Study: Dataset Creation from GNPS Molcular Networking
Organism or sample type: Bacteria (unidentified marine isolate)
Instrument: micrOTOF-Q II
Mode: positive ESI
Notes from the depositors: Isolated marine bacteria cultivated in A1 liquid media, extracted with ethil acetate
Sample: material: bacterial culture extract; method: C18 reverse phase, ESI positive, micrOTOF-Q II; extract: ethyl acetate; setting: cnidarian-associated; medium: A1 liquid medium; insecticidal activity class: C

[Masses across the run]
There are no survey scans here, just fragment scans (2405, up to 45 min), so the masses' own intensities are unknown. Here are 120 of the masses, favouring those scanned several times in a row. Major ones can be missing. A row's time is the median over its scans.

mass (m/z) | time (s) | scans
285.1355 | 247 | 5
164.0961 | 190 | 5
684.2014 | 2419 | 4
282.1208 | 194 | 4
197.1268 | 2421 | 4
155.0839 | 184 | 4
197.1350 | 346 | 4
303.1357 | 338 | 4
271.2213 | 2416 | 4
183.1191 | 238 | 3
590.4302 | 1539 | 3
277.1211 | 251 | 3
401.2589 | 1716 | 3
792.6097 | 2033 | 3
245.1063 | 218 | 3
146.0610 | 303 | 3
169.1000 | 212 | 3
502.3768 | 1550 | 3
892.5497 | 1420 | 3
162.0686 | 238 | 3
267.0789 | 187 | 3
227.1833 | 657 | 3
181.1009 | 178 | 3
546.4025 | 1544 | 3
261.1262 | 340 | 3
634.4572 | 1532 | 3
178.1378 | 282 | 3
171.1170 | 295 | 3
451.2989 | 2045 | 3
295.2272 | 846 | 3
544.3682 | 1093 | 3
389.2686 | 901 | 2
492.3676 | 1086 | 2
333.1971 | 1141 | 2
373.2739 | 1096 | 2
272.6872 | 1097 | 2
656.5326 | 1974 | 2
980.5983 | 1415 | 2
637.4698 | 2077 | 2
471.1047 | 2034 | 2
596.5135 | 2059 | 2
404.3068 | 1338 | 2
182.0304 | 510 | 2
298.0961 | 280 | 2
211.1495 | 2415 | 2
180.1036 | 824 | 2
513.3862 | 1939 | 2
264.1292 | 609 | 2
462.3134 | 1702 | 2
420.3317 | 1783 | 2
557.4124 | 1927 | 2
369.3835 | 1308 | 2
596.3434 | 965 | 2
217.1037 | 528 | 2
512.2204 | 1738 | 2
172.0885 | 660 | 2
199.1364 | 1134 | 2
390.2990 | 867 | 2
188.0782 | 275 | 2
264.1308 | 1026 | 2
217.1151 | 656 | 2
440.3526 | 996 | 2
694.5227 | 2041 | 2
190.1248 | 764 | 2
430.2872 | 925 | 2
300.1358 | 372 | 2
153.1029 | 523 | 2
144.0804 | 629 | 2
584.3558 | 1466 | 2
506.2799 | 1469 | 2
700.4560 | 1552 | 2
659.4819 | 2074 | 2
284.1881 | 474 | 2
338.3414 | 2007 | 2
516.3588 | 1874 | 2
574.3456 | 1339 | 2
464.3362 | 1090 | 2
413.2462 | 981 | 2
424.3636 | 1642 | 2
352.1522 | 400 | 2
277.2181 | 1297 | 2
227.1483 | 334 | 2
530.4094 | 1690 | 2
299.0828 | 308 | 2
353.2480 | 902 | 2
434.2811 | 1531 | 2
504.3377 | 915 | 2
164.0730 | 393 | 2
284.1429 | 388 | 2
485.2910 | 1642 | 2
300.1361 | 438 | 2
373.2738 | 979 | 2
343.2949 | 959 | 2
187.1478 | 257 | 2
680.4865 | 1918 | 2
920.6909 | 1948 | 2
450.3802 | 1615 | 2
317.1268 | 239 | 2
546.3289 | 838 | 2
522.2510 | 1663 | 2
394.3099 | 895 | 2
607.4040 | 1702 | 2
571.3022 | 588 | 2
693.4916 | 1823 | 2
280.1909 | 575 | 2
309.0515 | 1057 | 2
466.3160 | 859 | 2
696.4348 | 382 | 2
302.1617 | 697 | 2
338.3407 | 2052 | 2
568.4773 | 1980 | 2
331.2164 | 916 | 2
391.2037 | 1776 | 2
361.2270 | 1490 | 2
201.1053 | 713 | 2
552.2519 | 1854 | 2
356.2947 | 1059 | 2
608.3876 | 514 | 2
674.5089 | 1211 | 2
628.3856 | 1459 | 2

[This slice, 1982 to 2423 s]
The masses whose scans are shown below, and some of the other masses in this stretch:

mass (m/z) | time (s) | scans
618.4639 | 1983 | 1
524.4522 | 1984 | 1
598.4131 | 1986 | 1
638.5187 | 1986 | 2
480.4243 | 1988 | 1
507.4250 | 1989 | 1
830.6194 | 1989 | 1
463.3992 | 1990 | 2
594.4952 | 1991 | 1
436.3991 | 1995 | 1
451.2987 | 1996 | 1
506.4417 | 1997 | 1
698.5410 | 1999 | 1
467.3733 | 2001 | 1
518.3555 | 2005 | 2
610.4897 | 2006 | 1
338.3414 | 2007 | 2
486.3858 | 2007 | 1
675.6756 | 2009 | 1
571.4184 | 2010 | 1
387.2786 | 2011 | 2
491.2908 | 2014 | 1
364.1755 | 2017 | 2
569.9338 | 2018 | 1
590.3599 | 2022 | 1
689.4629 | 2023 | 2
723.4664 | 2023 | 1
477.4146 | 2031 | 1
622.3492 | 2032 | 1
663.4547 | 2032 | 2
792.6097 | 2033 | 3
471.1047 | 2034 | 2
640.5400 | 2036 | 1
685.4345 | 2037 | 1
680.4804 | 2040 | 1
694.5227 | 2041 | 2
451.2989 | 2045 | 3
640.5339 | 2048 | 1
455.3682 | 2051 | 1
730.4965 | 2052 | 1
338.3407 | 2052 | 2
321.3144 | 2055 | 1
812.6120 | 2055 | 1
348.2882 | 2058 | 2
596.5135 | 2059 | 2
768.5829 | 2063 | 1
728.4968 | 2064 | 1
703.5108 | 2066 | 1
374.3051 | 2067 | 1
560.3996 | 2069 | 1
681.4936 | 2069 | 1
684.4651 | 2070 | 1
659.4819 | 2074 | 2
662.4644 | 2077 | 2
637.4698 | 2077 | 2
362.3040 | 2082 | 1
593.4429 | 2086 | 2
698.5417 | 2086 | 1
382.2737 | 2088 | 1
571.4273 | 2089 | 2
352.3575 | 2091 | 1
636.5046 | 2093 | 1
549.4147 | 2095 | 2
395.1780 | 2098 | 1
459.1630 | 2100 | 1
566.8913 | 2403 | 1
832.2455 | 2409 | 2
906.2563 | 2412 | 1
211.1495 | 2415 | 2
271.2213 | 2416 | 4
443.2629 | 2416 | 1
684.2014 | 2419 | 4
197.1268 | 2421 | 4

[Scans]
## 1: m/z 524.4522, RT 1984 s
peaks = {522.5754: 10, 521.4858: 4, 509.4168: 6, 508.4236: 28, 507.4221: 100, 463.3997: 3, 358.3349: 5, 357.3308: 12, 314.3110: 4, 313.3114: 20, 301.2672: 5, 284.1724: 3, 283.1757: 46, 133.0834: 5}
Ion C28H62NO7+, likely [M+NH4]+ of C28H58O7; structure open. Class: Organooxygen compounds.
Structure candidates for C28H58O7 [M+NH4]+, most likely first: CCCCCCCCCCCCCCCCOCCOCCOCCOCCOCCOCCO (0.52); something else (0.48)
Annotated peaks: 283.1757: C12H27O7+; 507.4221: C28H59O7+ (NH3 lost)

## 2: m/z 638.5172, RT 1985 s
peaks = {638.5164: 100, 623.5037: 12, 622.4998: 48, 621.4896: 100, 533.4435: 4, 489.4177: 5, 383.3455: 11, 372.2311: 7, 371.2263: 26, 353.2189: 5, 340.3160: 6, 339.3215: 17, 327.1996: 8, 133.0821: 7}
Ion C34H72NO9+, likely [M+NH4]+ of C34H68O9; structure open.
Structure candidates for C34H68O9 [M+NH4]+, most likely first: CCCCCCCCC=CCCCCCCCCOCCOCCOCCOCCOCCOCCOCCOCCO (0.40); something else (0.60)
Annotated peaks: 327.1996: C14H31O8+; 339.3215: C22H43O2+; 340.3160: C21H42NO2+; 353.2189: C16H33O8+; 371.2263: C16H35O9+; 489.4177: C28H57O6+ (C6H15NO3 lost); 621.4896: C34H69O9+ (NH3 lost); 638.5164: precursor

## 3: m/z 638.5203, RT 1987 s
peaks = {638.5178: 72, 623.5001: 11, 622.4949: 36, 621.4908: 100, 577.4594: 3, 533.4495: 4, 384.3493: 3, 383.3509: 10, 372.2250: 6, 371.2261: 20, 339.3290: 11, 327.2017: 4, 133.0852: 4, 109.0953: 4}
Ion C34H72NO9+, likely [M+NH4]+ of C34H68O9; structure open.
Structure candidates for C34H68O9 [M+NH4]+, most likely first: CCCCCCCCC=CCCCCCCCCOCCOCCOCCOCCOCCOCCOCCOCCO (0.40); something else (0.60)
Annotated peaks: 327.2017: C14H31O8+; 371.2261: C16H35O9+; 372.2250: C15H34NO9+; 621.4908: C34H69O9+ (NH3 lost); 638.5178: precursor

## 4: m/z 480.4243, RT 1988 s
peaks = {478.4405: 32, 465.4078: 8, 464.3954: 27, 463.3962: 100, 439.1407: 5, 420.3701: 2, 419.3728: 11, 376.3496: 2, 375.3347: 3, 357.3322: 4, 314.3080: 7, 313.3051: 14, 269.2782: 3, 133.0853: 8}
Ion formula probably C26H58NO6+. Class: Organooxygen compounds.
Annotated peaks: 419.3728: C24H51O5+ (C2H7NO lost); 463.3962: C26H55O6+ (NH3 lost); 464.3954: C25H54NO6+ (CH4 lost)

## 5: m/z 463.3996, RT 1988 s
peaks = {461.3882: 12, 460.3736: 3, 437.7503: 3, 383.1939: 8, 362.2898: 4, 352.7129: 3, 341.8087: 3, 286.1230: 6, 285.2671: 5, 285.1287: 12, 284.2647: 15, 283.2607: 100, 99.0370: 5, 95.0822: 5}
Ion formula probably C26H55O6+. Another ion of the same compound would help confirm this. Some main peaks are unassigned, so the spectrum may be mixed.

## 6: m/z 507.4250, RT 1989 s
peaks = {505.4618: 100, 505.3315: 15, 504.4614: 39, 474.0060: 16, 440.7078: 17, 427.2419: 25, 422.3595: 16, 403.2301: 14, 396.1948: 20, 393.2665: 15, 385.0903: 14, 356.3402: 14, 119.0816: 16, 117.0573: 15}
Appears at about the same time as scan 1, and the two masses fit one molecule, C28H58O7, as [M+NH4]+ there and [M+H]+ here. That would make the ion C28H59O7+.

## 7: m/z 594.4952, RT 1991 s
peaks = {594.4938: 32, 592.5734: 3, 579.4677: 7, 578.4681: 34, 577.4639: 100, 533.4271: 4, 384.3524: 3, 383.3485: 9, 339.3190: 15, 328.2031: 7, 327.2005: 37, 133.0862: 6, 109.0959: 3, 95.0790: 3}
[M+NH4]+ of C32H64O8; a weak lead is CCCCCCCCC=CCCCCCCCCOCCOCCOCCOCCOCCOCCOCCO or something close to it.
Annotated peaks: 327.2005: C14H31O8+; 577.4639: C32H65O8+ (NH3 lost); 594.4938: precursor

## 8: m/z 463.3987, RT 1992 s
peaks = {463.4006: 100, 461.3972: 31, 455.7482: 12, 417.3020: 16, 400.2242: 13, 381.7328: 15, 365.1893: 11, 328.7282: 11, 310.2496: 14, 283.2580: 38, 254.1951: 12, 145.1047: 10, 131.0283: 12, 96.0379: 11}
Ion formula probably C26H55O6+. Another ion of the same compound would help confirm this.

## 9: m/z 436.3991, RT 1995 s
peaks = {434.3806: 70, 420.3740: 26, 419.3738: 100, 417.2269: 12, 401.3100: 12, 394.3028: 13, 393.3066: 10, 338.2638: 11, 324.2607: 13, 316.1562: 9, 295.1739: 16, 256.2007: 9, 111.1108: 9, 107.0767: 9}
Ion formula probably C24H54NO5+. This scan alone may not settle the call.

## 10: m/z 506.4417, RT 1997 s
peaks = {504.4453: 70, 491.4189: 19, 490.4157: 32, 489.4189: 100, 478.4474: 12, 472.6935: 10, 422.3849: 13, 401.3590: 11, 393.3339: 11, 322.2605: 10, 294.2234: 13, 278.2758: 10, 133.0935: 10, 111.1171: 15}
Ion formula probably C28H60NO6+. This scan alone may not settle the call.

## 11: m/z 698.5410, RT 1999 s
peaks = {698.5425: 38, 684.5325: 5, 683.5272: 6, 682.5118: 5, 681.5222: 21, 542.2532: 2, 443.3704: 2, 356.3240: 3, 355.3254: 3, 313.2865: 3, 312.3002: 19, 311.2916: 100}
[M+NH4]+ of C36H72O11; a weak lead is CCCCCCCCCCCCCCCCCC(=O)OCCOCCOCCOCCOCCOCCOCCOCCOCCO or something close to it.
Annotated peaks: 311.2916: C20H39O2+; 682.5118: C35H72NO11+ (CH4 lost); 698.5425: precursor

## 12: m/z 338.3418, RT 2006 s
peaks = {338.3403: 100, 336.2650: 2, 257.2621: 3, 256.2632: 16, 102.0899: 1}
Likely N-cyclohexylhexadecanamide, CCCCCCCCCCCCCCCC(=O)NC1CCCCC1 or a close isomer (C22H43NO, [M+H]+).
Annotated peaks: 256.2632: C16H34NO+ (C6H10 lost); 338.3403: precursor

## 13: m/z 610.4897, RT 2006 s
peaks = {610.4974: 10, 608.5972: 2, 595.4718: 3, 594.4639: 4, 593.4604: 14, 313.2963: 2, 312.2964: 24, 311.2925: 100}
[M+NH4]+ of C32H64O9; a weak lead is CCCCCCCCCCCCCCCCCC(=O)OCCOCCOCCOCCOCCOCCOCCO or something close to it. Class: Fatty Acyls.
Annotated peaks: 311.2925: C20H39O2+; 593.4604: C32H65O9+ (NH3 lost)

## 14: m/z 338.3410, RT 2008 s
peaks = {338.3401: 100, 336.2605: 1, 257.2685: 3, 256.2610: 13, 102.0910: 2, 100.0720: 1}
Likely N-cyclohexylhexadecanamide, CCCCCCCCCCCCCCCC(=O)NC1CCCCC1 or a close isomer (C22H43NO, [M+H]+).
Annotated peaks: 102.0910: C5H12NO+; 256.2610: C16H34NO+ (C6H10 lost); 338.3401: precursor

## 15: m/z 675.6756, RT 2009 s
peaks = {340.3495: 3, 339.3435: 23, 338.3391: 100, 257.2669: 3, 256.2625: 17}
Elutes with scan 12, and the two masses fit one molecule, C22H43NO, as [M+H]+ there and [2M+H]+ here. So this ion is probably C44H87N2O2+.
Annotated peaks: 256.2625: C16H34NO+; 338.3391: C22H44NO+

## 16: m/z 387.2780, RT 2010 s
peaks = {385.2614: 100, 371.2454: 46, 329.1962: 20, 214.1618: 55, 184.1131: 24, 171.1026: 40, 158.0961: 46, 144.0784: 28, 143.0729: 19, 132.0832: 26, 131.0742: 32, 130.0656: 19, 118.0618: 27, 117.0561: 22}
Ion formula probably C27H35N2+.

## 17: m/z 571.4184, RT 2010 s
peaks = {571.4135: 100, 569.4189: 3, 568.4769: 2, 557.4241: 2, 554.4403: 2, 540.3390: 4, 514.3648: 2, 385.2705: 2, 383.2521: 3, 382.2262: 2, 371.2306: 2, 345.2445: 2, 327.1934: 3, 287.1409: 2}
Ion formula probably C30H60NaO8+. Another ion of the same compound would help confirm this.

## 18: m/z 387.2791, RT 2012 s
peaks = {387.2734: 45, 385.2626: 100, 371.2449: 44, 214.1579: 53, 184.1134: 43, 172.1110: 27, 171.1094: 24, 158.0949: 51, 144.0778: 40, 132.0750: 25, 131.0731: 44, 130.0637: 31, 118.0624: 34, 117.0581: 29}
Ion formula probably C27H35N2+.
Annotated peaks: 130.0637: C9H8N+; 158.0949: C11H12N+; 172.1110: C12H14N+; 184.1134: C13H14N+; 214.1579: C15H20N+ (C12H15N lost); 371.2449: C26H31N2+ (CH4 lost); 387.2734: precursor

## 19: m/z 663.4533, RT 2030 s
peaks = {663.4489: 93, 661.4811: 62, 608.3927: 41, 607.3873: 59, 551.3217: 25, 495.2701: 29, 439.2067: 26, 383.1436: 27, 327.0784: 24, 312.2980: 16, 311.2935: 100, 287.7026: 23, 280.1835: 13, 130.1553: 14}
Ion formula probably C42H64O4P+.

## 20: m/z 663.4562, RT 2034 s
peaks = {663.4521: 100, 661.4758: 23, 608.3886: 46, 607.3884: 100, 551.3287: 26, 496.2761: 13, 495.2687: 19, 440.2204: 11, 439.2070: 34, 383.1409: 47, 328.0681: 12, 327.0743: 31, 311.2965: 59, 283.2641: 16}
Ion C42H64O4P+, likely [M+H]+ of C42H63O4P; structure open.
Structure candidates for C42H63O4P [M+H]+, most likely first: Tris(2,4-di-tert-butylphenyl)phosphate, CC(C)(C)c1ccc(OP(=O)(Oc2ccc(C(C)(C)C)cc2C(C)(C)C)Oc2ccc(C(C)(C)C)cc2C(C)(C)C)c(C(C)(C)C)c1 (0.22); something else (0.78)
Annotated peaks: 327.0743: C18H16O4P+; 383.1409: C22H24O4P+; 495.2687: C30H40O4P+ (C12H24 lost); 551.3287: C34H48O4P+ (C8H16 lost); 607.3884: C38H56O4P+ (C4H8 lost); 663.4521: precursor

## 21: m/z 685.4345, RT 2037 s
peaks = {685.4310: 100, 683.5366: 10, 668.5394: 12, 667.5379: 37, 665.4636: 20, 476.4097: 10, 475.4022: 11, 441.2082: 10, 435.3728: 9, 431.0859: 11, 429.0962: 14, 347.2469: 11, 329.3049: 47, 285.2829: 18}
The ion is C42H63NaO4P+. Another ion of the same compound would help confirm this.

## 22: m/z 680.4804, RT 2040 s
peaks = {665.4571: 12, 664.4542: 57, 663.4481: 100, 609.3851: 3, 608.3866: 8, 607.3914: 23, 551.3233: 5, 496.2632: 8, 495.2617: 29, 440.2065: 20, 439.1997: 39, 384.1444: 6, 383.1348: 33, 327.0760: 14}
[M+NH4]+ of C42H63O4P, probably Tris(2,4-di-tert-butylphenyl)phosphate, CC(C)(C)c1ccc(OP(=O)(Oc2ccc(C(C)(C)C)cc2C(C)(C)C)Oc2ccc(C(C)(C)C)cc2C(C)(C)C)c(C(C)(C)C)c1.
Structure candidates for C42H63O4P [M+NH4]+, most likely first: Tris(2,4-di-tert-butylphenyl)phosphate, CC(C)(C)c1ccc(OP(=O)(Oc2ccc(C(C)(C)C)cc2C(C)(C)C)Oc2ccc(C(C)(C)C)cc2C(C)(C)C)c(C(C)(C)C)c1 (0.83); something else (0.17)
Annotated peaks: 383.1348: C22H24O4P+; 439.1997: C26H32O4P+; 495.2617: C30H40O4P+ (C12H27N lost); 551.3233: C34H48O4P+ (C8H19N lost); 607.3914: C38H56O4P+ (C4H11N lost); 608.3866: C37H55NO4P+ (C5H12 lost); 663.4481: C42H64O4P+ (NH3 lost)

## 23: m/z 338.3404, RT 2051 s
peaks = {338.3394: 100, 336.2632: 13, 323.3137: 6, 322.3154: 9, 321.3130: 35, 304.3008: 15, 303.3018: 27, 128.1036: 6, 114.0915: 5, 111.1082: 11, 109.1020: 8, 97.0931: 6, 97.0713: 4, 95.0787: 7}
Ion formula probably C22H44NO+.
Annotated peaks: 109.1020: C8H13+; 114.0915: C6H12NO+; 303.3018: C22H39+ (H2O + NH3 lost); 304.3008: C21H38N+; 321.3130: C22H41O+ (NH3 lost); 338.3394: precursor

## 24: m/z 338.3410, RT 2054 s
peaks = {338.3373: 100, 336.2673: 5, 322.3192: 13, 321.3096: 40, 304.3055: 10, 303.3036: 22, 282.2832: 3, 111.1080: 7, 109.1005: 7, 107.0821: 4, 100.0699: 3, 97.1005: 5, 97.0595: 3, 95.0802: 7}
Ion formula probably C22H44NO+.

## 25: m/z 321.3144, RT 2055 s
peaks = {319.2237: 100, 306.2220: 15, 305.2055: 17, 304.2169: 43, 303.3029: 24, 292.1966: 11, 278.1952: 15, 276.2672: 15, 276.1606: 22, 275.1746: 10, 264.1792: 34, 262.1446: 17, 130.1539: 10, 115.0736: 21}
Ion formula probably C22H41O+. Another ion of the same compound would help confirm this.

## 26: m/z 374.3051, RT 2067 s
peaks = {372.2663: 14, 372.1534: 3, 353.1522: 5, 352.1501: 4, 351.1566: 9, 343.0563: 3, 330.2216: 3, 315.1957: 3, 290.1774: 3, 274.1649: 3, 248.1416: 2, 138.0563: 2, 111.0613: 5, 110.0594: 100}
Ion formula probably C24H40NO2+.
Annotated peaks: 110.0594: C6H8NO+

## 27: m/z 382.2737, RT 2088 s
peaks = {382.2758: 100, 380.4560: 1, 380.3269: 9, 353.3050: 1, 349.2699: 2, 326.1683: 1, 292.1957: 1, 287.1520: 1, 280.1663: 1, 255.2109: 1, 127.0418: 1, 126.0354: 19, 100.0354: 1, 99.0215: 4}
Ion C22H40NO2S+, likely [M+H]+ of C22H39NO2S; structure open. This scan alone may not settle the call.
Structure candidates for C22H39NO2S [M+H]+, most likely first: CCCCCCCCCCCCCCCC(=O)OCCc1scnc1C (in silico) (0.17); something else (0.83)
Annotated peaks: 126.0354: C6H8NS+; 382.2758: precursor

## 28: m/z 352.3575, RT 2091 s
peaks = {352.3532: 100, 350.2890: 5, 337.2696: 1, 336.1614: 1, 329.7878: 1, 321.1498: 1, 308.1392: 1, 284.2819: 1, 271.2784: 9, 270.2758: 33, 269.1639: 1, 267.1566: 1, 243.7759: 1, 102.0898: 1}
Ion formula probably C23H46NO+.
Annotated peaks: 270.2758: C17H36NO+ (C6H10 lost); 352.3532: precursor

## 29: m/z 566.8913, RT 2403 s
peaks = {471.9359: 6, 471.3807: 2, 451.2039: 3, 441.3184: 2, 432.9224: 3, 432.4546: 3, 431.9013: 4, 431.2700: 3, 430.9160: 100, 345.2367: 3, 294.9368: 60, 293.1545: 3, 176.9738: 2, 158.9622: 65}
Likely salt cluster ion.

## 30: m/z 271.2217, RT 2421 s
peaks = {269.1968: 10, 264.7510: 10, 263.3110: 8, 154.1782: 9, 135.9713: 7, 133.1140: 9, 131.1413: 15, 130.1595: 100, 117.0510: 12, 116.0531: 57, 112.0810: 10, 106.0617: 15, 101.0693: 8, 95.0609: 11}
Ion formula probably C15H31N2S+.
Structure candidates for C15H30N2S [M+H]+, most likely first: 3-cyclohexyl-1,1-bis(2-methylpropyl)thiourea, CC(C)CN(CC(C)C)C(=S)NC1CCCCC1 (0.44); something else (0.56)
Annotated peaks: 95.0609: C5H7N2+; 116.0531: C5H10NS+ (C10H21N lost); 130.1595: C8H20N+ (C7H11NS lost)

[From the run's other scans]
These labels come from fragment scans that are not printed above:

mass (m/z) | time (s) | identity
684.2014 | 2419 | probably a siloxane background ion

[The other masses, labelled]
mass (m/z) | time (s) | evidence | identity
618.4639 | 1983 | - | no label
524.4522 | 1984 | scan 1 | probably C28H58O7 [M+NH4]+, in a PEG-type series, so probably a contaminant
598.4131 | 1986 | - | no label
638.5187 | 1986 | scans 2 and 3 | probably C34H68O9 [M+NH4]+
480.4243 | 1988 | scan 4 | tentatively C26H58NO6+
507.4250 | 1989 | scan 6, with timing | probably [M+H]+ of the molecule that gives 524.4522 (C28H58O7), in a PEG-type series, so probably a contaminant
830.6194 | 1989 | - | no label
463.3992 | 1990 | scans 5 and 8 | tentatively C26H55O6+ (the spectrum may be mixed)
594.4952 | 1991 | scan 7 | tentatively CCCCCCCCC=CCCCCCCCCOCCOCCOCCOCCOCCOCCOCCO or an isomer, C32H64O8 [M+NH4]+, usually a lab contaminant
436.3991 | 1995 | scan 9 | tentatively C24H54NO5+
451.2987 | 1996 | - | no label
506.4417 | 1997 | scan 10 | tentatively C28H60NO6+
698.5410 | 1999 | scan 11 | tentatively CCCCCCCCCCCCCCCCCC(=O)OCCOCCOCCOCCOCCOCCOCCOCCOCCO or an isomer, C36H72O11 [M+NH4]+, usually a lab contaminant
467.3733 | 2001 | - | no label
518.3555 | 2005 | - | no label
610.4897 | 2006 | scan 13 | tentatively CCCCCCCCCCCCCCCCCC(=O)OCCOCCOCCOCCOCCOCCOCCO or an isomer, C32H64O9 [M+NH4]+, usually a lab contaminant
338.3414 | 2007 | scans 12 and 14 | likely N-cyclohexylhexadecanamide or an isomer, C22H43NO [M+H]+, usually a lab contaminant
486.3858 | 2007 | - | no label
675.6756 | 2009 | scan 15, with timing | probably [2M+H]+ of the molecule that gives 338.3414 (likely N-cyclohexylhexadecanamide or an isomer), usually a lab contaminant
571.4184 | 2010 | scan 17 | tentatively C30H60NaO8+
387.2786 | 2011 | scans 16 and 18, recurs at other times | tentatively C27H35N2+ (perhaps background, or a peak's tail)
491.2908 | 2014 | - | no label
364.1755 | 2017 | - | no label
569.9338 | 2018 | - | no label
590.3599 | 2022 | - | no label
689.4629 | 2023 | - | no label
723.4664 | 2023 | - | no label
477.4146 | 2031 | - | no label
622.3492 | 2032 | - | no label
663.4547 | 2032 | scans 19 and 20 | probably C42H63O4P [M+H]+
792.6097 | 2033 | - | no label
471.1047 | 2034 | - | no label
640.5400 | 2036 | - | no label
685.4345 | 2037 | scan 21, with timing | probably [M+Na]+ of the molecule that gives 680.4804 (likely Tris(2,4-di-tert-butylphenyl)phosphate), usually a lab contaminant
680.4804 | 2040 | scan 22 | likely Tris(2,4-di-tert-butylphenyl)phosphate, C42H63O4P [M+NH4]+, usually a lab contaminant
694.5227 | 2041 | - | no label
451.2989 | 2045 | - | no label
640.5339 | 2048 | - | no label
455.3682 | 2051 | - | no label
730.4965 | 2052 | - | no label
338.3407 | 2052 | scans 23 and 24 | tentatively C22H44NO+
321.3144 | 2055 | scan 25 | tentatively C22H41O+
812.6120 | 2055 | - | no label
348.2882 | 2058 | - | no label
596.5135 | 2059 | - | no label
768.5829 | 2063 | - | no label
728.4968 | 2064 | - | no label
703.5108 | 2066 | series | probably a PEG-type polymer or detergent, in a series with steps of C2H4O
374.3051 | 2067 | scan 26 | tentatively C24H40NO2+
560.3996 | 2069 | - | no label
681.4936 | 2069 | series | probably a PEG-type polymer or detergent, in a series with steps of C2H4O
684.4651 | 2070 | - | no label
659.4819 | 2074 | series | probably a PEG-type polymer or detergent, in a series with steps of C2H4O
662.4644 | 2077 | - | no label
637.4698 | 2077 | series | probably a PEG-type polymer or detergent, in a series with steps of C2H4O
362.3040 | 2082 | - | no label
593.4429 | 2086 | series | probably a PEG-type polymer or detergent, in a series with steps of C2H4O
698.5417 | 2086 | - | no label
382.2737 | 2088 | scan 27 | probably C22H39NO2S [M+H]+
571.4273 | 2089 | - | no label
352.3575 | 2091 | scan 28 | tentatively C23H46NO+
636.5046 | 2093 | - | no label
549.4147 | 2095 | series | probably a PEG-type polymer or detergent, in a series with steps of C2H4O
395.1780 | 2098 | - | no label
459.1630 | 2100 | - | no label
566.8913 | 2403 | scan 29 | probably a salt cluster ion
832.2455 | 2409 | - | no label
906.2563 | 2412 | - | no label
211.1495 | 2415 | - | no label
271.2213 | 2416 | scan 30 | tentatively C15H31N2S+
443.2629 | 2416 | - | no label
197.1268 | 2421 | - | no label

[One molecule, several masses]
- At 1984 s, 2 masses probably come from one molecule, C28H58O7, in a PEG-type series, so probably a contaminant: 524.4522 [M+NH4]+ and 507.4250 [M+H]+.
- At 2007 s, 2 masses probably come from one molecule, likely N-cyclohexylhexadecanamide or an isomer (C22H43NO), usually a lab contaminant: 338.3414 [M+H]+ and 675.6756 [2M+H]+.
- At 2040 s, 2 masses probably come from one molecule, likely Tris(2,4-di-tert-butylphenyl)phosphate (C42H63O4P), usually a lab contaminant: 680.4804 [M+NH4]+ and 685.4345 [M+Na]+.